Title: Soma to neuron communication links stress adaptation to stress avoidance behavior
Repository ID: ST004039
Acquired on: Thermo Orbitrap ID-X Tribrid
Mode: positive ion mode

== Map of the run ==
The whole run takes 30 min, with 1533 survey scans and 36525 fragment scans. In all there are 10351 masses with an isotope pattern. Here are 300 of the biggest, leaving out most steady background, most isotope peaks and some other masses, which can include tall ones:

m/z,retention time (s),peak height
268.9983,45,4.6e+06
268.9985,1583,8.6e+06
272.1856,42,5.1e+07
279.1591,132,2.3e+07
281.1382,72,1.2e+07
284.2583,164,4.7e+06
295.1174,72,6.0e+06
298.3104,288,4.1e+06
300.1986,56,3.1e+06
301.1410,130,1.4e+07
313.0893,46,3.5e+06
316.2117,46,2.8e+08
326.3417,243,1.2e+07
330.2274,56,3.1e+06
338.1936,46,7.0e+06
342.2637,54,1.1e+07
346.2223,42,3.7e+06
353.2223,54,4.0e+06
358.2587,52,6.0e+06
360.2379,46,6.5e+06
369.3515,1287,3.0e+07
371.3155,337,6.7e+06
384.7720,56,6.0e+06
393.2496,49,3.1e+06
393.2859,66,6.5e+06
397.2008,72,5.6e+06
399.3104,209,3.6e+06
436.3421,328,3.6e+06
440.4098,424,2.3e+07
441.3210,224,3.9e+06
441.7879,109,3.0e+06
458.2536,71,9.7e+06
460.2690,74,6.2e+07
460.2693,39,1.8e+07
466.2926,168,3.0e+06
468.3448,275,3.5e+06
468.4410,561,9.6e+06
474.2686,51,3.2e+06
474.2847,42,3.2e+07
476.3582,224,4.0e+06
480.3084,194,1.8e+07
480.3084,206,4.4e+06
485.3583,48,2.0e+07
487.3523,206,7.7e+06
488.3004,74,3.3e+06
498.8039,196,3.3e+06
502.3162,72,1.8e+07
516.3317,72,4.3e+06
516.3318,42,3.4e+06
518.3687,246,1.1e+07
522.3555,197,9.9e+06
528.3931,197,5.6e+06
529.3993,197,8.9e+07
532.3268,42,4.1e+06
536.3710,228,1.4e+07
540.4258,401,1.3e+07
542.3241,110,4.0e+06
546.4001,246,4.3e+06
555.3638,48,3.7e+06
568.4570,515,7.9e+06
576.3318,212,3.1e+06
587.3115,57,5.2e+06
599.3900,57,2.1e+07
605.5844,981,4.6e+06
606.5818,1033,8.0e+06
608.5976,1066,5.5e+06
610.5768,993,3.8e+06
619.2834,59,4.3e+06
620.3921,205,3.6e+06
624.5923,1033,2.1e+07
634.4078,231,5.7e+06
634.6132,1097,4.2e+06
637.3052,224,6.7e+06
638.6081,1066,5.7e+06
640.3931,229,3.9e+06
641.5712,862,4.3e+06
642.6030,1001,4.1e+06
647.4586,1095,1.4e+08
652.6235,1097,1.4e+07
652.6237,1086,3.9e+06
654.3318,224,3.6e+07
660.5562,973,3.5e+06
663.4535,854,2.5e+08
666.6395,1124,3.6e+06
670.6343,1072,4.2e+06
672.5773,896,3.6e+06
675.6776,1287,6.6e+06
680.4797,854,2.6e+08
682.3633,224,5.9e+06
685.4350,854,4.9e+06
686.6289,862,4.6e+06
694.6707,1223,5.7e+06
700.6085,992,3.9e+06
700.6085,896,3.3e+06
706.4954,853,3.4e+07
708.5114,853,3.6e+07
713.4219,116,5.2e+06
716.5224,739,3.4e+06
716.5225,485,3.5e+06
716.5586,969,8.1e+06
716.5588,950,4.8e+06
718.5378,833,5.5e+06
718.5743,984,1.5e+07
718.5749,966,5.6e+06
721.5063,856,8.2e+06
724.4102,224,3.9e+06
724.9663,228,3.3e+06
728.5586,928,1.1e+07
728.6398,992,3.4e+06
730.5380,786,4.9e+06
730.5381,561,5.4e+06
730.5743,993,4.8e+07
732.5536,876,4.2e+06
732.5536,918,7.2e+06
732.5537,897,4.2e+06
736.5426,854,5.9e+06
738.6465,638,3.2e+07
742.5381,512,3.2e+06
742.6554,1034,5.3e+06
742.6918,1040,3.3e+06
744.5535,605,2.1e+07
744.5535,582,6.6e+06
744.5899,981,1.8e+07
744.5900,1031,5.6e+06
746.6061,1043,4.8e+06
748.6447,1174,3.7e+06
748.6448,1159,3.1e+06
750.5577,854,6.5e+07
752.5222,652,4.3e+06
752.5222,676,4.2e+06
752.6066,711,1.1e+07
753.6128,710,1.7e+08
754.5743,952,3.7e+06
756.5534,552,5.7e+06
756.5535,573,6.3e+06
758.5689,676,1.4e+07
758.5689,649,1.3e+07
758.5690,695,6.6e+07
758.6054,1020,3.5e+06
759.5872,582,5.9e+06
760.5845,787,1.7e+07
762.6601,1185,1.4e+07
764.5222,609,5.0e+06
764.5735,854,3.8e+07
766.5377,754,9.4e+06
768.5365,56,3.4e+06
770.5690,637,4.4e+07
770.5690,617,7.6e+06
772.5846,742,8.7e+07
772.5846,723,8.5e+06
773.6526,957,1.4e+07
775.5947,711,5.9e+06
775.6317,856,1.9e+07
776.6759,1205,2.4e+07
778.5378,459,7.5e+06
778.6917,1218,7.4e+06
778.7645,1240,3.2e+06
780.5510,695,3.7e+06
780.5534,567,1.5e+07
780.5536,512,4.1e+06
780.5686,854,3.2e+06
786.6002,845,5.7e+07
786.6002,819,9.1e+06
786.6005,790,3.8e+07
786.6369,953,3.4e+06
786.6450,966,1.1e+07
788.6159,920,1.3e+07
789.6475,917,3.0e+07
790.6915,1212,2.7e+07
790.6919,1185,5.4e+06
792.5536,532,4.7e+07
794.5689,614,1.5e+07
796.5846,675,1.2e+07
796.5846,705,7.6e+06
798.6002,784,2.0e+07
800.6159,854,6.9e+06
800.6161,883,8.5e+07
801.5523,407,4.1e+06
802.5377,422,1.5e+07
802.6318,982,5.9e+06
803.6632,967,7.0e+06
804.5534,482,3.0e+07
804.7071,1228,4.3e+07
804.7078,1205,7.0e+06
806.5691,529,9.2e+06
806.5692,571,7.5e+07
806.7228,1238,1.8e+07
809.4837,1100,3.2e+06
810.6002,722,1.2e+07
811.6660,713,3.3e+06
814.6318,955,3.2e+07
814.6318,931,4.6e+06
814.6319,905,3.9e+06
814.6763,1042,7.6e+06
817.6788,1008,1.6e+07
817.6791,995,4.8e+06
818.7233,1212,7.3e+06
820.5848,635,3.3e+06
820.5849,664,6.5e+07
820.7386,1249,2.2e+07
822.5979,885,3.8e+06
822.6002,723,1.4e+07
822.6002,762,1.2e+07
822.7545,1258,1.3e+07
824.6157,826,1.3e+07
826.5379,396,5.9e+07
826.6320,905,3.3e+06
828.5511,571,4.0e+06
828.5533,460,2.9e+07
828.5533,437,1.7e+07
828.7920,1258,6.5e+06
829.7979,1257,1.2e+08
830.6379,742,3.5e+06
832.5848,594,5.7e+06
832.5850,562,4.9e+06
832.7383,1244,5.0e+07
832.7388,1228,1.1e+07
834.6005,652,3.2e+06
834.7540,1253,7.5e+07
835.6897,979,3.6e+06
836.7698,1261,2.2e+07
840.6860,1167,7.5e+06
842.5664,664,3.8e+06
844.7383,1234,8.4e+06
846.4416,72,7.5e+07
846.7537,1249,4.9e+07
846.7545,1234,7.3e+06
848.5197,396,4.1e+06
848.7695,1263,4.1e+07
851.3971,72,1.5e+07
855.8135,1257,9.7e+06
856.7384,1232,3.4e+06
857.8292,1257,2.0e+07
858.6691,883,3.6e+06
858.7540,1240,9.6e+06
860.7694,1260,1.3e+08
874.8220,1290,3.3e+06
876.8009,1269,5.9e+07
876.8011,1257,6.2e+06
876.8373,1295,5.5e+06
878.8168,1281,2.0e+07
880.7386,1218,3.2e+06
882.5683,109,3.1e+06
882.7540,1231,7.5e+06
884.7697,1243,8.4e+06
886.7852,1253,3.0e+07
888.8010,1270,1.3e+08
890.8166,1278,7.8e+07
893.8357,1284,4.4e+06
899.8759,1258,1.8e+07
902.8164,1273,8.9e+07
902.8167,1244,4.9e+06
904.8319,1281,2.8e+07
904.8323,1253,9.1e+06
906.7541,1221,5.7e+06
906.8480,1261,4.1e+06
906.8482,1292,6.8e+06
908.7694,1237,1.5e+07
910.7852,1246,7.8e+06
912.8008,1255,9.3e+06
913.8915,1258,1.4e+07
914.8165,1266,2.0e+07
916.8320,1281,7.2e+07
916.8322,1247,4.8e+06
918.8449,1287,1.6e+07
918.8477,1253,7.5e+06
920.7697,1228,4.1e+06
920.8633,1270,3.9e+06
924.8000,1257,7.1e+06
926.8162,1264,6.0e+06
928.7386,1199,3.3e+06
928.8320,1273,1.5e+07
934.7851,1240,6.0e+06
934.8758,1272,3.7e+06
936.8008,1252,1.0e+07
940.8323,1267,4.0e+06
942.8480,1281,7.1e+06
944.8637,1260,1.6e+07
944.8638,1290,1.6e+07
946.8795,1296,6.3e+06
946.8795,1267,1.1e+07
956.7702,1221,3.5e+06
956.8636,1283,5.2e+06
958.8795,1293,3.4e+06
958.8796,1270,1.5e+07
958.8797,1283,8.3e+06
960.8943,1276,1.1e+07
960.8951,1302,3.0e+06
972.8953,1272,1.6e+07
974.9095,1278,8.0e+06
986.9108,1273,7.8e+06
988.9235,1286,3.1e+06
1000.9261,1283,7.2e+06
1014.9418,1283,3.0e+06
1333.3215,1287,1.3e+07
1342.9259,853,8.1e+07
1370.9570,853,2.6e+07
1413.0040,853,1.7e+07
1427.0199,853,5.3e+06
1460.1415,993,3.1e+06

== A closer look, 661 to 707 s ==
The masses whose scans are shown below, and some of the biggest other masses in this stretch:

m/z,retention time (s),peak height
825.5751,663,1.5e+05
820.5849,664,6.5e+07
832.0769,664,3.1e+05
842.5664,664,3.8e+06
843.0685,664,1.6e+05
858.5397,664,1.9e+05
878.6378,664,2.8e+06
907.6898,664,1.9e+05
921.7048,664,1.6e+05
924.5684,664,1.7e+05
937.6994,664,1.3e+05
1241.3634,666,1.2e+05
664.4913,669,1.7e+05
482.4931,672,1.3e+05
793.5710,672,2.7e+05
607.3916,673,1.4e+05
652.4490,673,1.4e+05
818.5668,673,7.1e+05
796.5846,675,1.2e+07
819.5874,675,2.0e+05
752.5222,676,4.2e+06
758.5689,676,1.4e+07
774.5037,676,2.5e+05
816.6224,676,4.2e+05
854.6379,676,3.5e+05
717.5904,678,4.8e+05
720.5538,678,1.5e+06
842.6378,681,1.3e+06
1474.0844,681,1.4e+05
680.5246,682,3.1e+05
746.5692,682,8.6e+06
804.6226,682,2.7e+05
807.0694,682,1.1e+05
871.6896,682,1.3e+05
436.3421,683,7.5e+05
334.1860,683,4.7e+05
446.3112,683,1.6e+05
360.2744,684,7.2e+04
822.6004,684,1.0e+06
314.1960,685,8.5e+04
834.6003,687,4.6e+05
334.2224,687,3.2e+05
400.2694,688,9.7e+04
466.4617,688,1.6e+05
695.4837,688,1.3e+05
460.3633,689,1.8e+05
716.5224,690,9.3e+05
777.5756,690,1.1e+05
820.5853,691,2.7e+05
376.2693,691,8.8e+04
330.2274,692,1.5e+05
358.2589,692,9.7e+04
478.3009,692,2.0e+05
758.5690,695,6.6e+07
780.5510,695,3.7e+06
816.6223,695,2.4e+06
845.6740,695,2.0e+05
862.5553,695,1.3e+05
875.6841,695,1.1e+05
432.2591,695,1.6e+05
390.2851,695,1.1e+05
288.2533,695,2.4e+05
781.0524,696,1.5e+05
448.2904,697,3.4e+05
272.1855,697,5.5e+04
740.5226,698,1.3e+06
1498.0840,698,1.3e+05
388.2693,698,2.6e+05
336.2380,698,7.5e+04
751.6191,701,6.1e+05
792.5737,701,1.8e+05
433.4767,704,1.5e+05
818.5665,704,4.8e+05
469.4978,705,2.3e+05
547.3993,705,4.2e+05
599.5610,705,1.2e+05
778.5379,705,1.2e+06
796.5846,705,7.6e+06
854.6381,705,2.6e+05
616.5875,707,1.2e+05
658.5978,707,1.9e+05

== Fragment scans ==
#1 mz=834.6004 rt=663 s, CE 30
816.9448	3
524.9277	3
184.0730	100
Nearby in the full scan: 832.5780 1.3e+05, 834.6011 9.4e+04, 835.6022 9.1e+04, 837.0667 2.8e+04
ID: Fragments are those of a phosphatidylcholine. Mass fits PC 40:6, C48H84NO8P, as [M+H]+.
Peak assignments:
  184.0730 = C5H15NO4P+

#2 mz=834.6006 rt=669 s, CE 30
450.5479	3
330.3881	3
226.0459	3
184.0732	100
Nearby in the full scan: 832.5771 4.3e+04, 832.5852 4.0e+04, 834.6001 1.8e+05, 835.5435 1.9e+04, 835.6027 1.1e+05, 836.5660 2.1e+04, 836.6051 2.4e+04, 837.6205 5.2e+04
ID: phosphatidylcholine; PC 40:6; C48H84NO8P; [M+H]+.
Peak assignments:
  184.0732 = C5H15NO4P+

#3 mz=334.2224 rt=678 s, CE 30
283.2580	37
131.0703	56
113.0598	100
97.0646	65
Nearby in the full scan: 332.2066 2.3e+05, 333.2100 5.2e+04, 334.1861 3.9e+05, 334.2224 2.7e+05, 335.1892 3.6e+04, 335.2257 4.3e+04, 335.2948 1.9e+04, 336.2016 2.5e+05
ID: The ion is C16H32NO6+.
Peak assignments:
  131.0703 = C6H11O3+
  113.0598 = C6H9O2+
  97.0646 = C6H9O+

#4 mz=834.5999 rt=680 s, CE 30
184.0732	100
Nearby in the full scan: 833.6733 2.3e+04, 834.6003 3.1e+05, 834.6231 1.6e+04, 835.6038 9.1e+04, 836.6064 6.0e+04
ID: Fragments are those of a phosphatidylcholine. Mass fits PC 40:6, C48H84NO8P, as [M+H]+.
Peak assignments:
  184.0732 = C5H15NO4P+

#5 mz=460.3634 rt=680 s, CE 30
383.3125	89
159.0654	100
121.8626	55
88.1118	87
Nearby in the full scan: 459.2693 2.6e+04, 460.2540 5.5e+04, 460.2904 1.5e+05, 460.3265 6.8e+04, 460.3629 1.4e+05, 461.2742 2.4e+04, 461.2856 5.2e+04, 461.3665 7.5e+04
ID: The ion is C25H50NO6+.
Peak assignments:
  159.0654 = C7H11O4+

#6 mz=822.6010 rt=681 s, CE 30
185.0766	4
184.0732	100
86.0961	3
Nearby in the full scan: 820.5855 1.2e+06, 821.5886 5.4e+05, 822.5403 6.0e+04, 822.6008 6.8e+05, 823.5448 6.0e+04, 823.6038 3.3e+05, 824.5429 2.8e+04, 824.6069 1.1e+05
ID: The ion is C47H85NO8P+. Class: Glycerophospholipids.
Peak assignments:
  184.0732 = C5H15NO4P+

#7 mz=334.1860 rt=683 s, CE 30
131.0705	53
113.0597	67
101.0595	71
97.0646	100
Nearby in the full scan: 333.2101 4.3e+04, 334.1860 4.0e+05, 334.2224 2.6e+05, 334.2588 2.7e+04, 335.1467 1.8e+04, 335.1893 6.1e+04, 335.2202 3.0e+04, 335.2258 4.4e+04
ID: The ion is C15H28NO7+.
Peak assignments:
  131.0705 = C6H11O3+
  113.0597 = C6H9O2+
  101.0595 = C5H9O2+
  97.0646 = C6H9O+

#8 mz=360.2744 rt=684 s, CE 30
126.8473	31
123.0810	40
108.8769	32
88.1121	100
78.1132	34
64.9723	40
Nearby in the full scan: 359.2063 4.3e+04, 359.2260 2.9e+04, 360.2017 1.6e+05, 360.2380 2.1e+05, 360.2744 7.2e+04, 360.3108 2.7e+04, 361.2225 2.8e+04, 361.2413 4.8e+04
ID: Best ion formula, uncertain: C19H38NO5+. The spectrum may be mixed.
Peak assignments:
  123.0810 = C8H11O+
  88.1121 = C5H14N+

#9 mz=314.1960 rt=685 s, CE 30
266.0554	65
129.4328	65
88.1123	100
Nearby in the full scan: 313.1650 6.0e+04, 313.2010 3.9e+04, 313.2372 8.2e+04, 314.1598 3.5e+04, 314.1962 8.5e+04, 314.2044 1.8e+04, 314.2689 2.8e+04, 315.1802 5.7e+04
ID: Best ion formula, uncertain: C16H28NO5+. May be an in-source fragment. Some main peaks are unassigned, so the spectrum may be mixed. The spectrum may be mixed.

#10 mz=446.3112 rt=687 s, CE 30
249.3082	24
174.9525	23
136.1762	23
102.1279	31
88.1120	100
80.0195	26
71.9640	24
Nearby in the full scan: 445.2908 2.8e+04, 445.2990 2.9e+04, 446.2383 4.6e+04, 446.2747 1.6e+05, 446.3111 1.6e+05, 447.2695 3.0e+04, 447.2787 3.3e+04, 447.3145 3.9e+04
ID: Small ions: 102.1279 C6H16N+, 88.1120 C5H14N+. Tentative formulas, best first: C23H44NO7+, score 0.46. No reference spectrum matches. The spectrum may be mixed.

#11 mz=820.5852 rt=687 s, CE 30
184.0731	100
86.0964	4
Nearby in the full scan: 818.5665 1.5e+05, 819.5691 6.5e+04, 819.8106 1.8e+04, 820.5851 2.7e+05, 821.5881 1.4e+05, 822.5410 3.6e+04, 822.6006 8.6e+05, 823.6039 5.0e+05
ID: The ion is C47H83NO8P+.
Peak assignments:
  184.0731 = C5H15NO4P+

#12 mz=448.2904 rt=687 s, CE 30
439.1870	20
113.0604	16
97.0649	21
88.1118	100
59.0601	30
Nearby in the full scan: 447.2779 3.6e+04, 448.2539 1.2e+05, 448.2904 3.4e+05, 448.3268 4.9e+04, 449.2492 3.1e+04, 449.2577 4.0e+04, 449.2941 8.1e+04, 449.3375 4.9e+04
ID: Small ions: 97.0649 C6H9O+, 88.1118 C5H14N+, 59.0601 C2H7N2+. No confident formula. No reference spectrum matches.

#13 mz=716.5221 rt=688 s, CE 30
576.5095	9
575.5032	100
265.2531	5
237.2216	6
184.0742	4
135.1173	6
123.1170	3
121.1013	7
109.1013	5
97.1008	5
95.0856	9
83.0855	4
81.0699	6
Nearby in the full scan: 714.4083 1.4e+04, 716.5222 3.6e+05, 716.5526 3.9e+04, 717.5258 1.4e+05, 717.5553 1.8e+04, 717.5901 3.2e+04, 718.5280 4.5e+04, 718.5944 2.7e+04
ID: Fragments are those of a phosphatidylethanolamine. Mass fits PE 34:2, C39H74NO8P, as [M+H]+.
Peak assignments:
  575.5032 = C37H67O4+
  265.2531 = C18H33O+
  237.2216 = C16H29O+
  135.1173 = C10H15+
  121.1013 = C9H13+
  109.1013 = C8H13+
  97.1008 = C7H13+
  95.0856 = C7H11+
  81.0699 = C6H9+

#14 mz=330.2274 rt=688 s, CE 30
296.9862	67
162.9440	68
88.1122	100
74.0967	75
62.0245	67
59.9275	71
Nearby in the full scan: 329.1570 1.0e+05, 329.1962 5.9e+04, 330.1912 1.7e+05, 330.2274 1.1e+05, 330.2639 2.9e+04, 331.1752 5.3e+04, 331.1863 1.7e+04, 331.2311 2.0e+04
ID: The ion is C17H32NO5+.
Peak assignments:
  88.1122 = C5H14N+
  74.0967 = C4H12N+
  62.0245 = CH4NO2+

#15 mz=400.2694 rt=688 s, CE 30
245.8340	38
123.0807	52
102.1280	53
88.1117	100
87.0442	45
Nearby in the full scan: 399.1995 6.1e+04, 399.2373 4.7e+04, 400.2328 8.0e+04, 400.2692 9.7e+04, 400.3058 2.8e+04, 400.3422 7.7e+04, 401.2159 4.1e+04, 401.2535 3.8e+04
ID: Best ion formula, uncertain: C21H38NO6+. The spectrum may be mixed.
Peak assignments:
  123.0807 = C8H11O+
  102.1280 = C6H16N+
  88.1117 = C5H14N+
  87.0442 = C4H7O2+

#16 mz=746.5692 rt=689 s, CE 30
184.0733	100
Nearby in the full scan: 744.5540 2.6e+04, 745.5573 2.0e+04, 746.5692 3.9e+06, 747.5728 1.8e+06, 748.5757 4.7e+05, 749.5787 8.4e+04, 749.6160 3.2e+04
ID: Lipid PC 33:1 (C41H80NO8P, [M+H]+); chains and positions are not fixed.
Peak assignments:
  184.0733 = C5H15NO4P+

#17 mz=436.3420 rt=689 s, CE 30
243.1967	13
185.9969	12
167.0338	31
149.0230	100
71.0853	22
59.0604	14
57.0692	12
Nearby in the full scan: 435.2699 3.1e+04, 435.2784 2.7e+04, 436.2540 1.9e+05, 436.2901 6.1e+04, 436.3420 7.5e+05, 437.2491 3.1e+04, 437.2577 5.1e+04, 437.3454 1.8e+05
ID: Likely formula C26H42O4 ([M+NH4]+, ion C26H46NO4+).
Peak assignments:
  167.0338 = C8H7O4+
  149.0230 = C8H5O3+
  71.0853 = C5H11+
  57.0692 = C4H9+

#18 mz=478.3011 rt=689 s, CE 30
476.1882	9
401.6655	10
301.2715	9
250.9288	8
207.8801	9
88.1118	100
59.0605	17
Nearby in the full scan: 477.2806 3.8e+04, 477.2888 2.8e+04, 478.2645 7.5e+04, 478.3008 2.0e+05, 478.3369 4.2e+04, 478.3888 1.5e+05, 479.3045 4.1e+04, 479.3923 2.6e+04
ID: Small ions: 88.1118 C5H14N+, 59.0605 C2H7N2+. No confident formula. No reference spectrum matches. The spectrum may be mixed.

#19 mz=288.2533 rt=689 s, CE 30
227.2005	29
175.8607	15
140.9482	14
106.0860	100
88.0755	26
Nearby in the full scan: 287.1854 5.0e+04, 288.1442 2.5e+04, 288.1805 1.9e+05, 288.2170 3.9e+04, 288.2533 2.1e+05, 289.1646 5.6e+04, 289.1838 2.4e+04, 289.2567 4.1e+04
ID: [M+H]+ of C16H33NO3: Lauryl diethanolamide, CCCCCCCCCCCC(=O)N(CCO)CCO, or an isomer much like it. Class: Fatty Acyls.
Possible structures for C16H33NO3 [M+H]+ (probability):
  Lauryl diethanolamide, CCCCCCCCCCCC(=O)N(CCO)CCO, p=0.16
  not listed, p=0.84
Peak assignments:
  227.2005 = C14H27O2+
  106.0860 = C4H12NO2+
  88.0755 = C4H10NO+

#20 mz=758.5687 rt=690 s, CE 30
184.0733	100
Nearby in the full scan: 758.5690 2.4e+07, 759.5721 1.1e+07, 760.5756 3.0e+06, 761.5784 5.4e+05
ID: Lipid PC 34:2 (C42H80NO8P, [M+H]+); chains and positions are not fixed.
Peak assignments:
  184.0733 = C5H15NO4P+

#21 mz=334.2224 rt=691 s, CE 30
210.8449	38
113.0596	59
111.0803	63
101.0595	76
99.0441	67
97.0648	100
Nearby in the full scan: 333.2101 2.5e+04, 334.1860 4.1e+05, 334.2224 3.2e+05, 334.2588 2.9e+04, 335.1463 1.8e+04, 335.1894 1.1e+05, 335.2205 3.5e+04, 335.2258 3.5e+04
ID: The ion is C16H32NO6+.
Peak assignments:
  113.0596 = C6H9O2+
  111.0803 = C7H11O+
  101.0595 = C5H9O2+
  99.0441 = C5H7O2+
  97.0648 = C6H9O+

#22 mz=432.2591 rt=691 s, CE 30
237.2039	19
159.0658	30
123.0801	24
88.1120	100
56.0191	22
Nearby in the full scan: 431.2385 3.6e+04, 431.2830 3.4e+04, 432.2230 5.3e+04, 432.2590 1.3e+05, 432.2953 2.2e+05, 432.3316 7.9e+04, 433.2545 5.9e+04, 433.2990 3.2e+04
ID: Small ions: 123.0801 C8H11O+, 88.1120 C5H14N+. No confident formula. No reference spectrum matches. The spectrum may be mixed.

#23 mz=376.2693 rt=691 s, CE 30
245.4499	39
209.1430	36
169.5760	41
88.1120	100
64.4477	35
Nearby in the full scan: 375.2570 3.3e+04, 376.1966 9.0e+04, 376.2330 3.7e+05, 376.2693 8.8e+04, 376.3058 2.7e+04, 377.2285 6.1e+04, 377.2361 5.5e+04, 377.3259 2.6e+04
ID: Best ion formula, uncertain: C19H38NO6+. This scan alone may not settle the call. Some main peaks are unassigned, so the spectrum may be mixed. The spectrum may be mixed.

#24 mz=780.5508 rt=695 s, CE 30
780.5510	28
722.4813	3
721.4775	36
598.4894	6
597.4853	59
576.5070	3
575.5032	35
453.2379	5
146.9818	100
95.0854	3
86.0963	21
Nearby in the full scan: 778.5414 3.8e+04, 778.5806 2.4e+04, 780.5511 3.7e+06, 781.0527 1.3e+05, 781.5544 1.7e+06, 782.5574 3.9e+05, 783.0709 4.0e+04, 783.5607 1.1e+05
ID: Elutes with scan 20, and together they fit one molecule, C42H80NO8P, as [M+H]+ there and [M+Na]+ here. The ion is then C42H80NNaO8P+.
Peak assignments:
  780.5510 = C42H80NNaO8P+ precursor
  721.4775 = C39H71NaO8P+
  575.5032 = C37H67O4+
  453.2379 = C22H39NaO6P+
  146.9818 = C2H5NaO4P+
  86.0963 = C5H12N+

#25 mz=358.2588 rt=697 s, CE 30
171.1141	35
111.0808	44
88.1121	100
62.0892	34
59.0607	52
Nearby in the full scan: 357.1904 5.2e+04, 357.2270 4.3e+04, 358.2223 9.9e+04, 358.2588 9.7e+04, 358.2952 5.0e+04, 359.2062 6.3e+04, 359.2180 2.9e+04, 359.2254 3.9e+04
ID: Best ion formula, uncertain: C19H36NO5+. The spectrum may be mixed.
Peak assignments:
  111.0808 = C7H11O+
  88.1121 = C5H14N+

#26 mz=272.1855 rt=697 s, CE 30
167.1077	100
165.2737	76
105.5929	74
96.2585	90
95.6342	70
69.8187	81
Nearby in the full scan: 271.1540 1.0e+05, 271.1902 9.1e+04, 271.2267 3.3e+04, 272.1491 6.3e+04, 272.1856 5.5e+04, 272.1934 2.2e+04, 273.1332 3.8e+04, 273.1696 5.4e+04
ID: The ion is C14H26NO4+. This scan alone may not settle the call. Some main peaks are unassigned, so the spectrum may be mixed. The spectrum may be mixed.

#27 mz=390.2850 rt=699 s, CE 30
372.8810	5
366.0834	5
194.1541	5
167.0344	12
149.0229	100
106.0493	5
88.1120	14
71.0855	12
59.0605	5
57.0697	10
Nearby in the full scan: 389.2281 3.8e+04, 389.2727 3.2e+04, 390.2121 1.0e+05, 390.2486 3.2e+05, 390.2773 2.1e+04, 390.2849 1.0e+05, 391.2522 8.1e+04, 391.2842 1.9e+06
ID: Best ion formula, uncertain: C20H40NO6+. This ion alone may not settle the call. The spectrum may be mixed.
Peak assignments:
  194.1541 = C12H20NO+
  167.0344 = C8H7O4+
  149.0229 = C8H5O3+
  106.0493 = C3H8NO3+
  88.1120 = C5H14N+
  71.0855 = C5H11+
  57.0697 = C4H9+

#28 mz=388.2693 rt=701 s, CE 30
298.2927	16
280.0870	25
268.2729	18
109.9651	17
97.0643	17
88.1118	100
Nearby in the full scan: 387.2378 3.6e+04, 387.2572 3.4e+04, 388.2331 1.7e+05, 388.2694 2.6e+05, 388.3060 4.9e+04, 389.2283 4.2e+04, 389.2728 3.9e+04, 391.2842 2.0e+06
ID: The ion is C20H38NO6+. This ion alone may not settle the call.
Peak assignments:
  97.0643 = C6H9O+
  88.1118 = C5H14N+

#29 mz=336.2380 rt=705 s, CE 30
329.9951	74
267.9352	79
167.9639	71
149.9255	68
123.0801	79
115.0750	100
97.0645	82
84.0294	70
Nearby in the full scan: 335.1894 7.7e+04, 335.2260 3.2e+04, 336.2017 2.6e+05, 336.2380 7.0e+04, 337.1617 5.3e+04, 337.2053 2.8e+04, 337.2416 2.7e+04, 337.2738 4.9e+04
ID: Best ion formula, uncertain: C16H34NO6+. This scan alone may not settle the call. The spectrum may be mixed.

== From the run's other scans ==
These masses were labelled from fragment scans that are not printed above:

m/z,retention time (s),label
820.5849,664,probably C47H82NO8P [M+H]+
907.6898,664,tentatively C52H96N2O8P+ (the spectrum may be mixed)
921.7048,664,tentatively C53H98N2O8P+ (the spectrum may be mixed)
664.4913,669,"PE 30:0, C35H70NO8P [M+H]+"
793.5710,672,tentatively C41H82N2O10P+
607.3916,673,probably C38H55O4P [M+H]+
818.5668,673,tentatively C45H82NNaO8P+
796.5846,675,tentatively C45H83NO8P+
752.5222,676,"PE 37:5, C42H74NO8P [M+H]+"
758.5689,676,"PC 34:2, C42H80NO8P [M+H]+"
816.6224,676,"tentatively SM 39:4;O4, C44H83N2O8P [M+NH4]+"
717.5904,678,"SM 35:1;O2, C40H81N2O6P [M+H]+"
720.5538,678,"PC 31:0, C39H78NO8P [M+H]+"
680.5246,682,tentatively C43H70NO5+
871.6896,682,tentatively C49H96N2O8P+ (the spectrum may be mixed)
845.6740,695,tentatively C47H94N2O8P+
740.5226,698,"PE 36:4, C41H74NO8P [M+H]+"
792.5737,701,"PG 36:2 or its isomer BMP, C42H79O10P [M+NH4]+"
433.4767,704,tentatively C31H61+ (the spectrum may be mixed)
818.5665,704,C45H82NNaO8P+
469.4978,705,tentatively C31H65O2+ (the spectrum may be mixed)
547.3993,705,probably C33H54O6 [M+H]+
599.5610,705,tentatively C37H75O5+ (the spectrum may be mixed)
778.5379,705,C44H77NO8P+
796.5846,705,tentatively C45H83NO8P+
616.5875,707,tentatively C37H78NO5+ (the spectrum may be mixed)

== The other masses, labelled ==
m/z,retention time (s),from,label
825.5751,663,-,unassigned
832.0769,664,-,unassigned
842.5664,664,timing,probably [M+Na]+ of the molecule that gives 820.5849 (C47H82NO8P)
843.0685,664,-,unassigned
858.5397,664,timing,probably [M+K]+ of the molecule that gives 820.5849 (C47H82NO8P)
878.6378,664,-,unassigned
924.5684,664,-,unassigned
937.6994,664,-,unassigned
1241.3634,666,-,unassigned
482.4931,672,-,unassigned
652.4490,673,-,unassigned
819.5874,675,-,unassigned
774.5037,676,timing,probably [M+Na]+ of the molecule that gives 752.5222 (PE 37:5)
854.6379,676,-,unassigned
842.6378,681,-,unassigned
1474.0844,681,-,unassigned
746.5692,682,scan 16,"PC 33:1, C41H80NO8P [M+H]+"
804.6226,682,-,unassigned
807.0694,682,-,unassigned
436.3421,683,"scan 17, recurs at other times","probably C26H42O4 [M+NH4]+ (perhaps background, or a peak's tail)"
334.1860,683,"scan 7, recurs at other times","C15H28NO7+ (perhaps background, or a peak's tail)"
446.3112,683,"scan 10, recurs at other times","unassigned (perhaps background, or a peak's tail)"
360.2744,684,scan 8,tentatively C19H38NO5+ (the spectrum may be mixed)
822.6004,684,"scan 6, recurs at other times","C47H85NO8P+ (perhaps background, or a peak's tail)"
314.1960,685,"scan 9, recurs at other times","tentatively C16H28NO5+ (the spectrum may be mixed) (perhaps background, or a peak's tail)"
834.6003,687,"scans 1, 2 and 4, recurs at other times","PC 40:6, C48H84NO8P [M+H]+ (perhaps background, or a peak's tail)"
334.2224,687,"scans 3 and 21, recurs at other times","C16H32NO6+ (perhaps background, or a peak's tail)"
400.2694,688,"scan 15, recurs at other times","tentatively C21H38NO6+ (the spectrum may be mixed) (perhaps background, or a peak's tail)"
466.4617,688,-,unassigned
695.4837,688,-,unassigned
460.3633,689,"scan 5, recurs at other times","C25H50NO6+ (perhaps background, or a peak's tail)"
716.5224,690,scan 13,"PE 34:2, C39H74NO8P [M+H]+"
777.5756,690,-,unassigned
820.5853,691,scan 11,C47H83NO8P+
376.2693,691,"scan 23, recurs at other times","tentatively C19H38NO6+ (the spectrum may be mixed) (perhaps background, or a peak's tail)"
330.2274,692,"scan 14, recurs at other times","C17H32NO5+ (perhaps background, or a peak's tail)"
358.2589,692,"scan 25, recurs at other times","tentatively C19H36NO5+ (the spectrum may be mixed) (perhaps background, or a peak's tail)"
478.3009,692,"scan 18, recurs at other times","unassigned (perhaps background, or a peak's tail)"
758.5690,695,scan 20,"PC 34:2, C42H80NO8P [M+H]+"
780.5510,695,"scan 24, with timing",probably [M+Na]+ of the molecule that gives 758.5690 (PC 34:2)
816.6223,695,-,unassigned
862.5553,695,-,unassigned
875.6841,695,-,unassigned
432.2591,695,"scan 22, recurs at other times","unassigned (perhaps background, or a peak's tail)"
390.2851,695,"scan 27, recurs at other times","tentatively C20H40NO6+ (the spectrum may be mixed) (perhaps background, or a peak's tail)"
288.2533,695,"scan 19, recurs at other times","Lauryl diethanolamide or an isomer, C16H33NO3 [M+H]+, usually a lab contaminant (perhaps background, or a peak's tail)"
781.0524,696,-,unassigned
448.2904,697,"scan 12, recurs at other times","unassigned (perhaps background, or a peak's tail)"
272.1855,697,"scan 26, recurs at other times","probably C14H26NO4+ (the spectrum may be mixed) (perhaps background, or a peak's tail)"
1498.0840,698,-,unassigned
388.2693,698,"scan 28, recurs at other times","probably C20H38NO6+ (perhaps background, or a peak's tail)"
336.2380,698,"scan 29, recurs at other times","tentatively C16H34NO6+ (the spectrum may be mixed) (perhaps background, or a peak's tail)"
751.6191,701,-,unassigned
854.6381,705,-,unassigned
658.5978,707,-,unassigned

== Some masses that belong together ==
- At 664 s, 3 masses probably come from one molecule, C47H82NO8P: 820.5849 [M+H]+, 842.5664 [M+Na]+ and 858.5397 [M+K]+.
- At 676 s, 2 masses probably come from one molecule, PE 37:5 (C42H74NO8P): 752.5222 [M+H]+ and 774.5037 [M+Na]+.
- At 695 s, 2 masses probably come from one molecule, PC 34:2 (C42H80NO8P): 758.5690 [M+H]+ and 780.5510 [M+Na]+.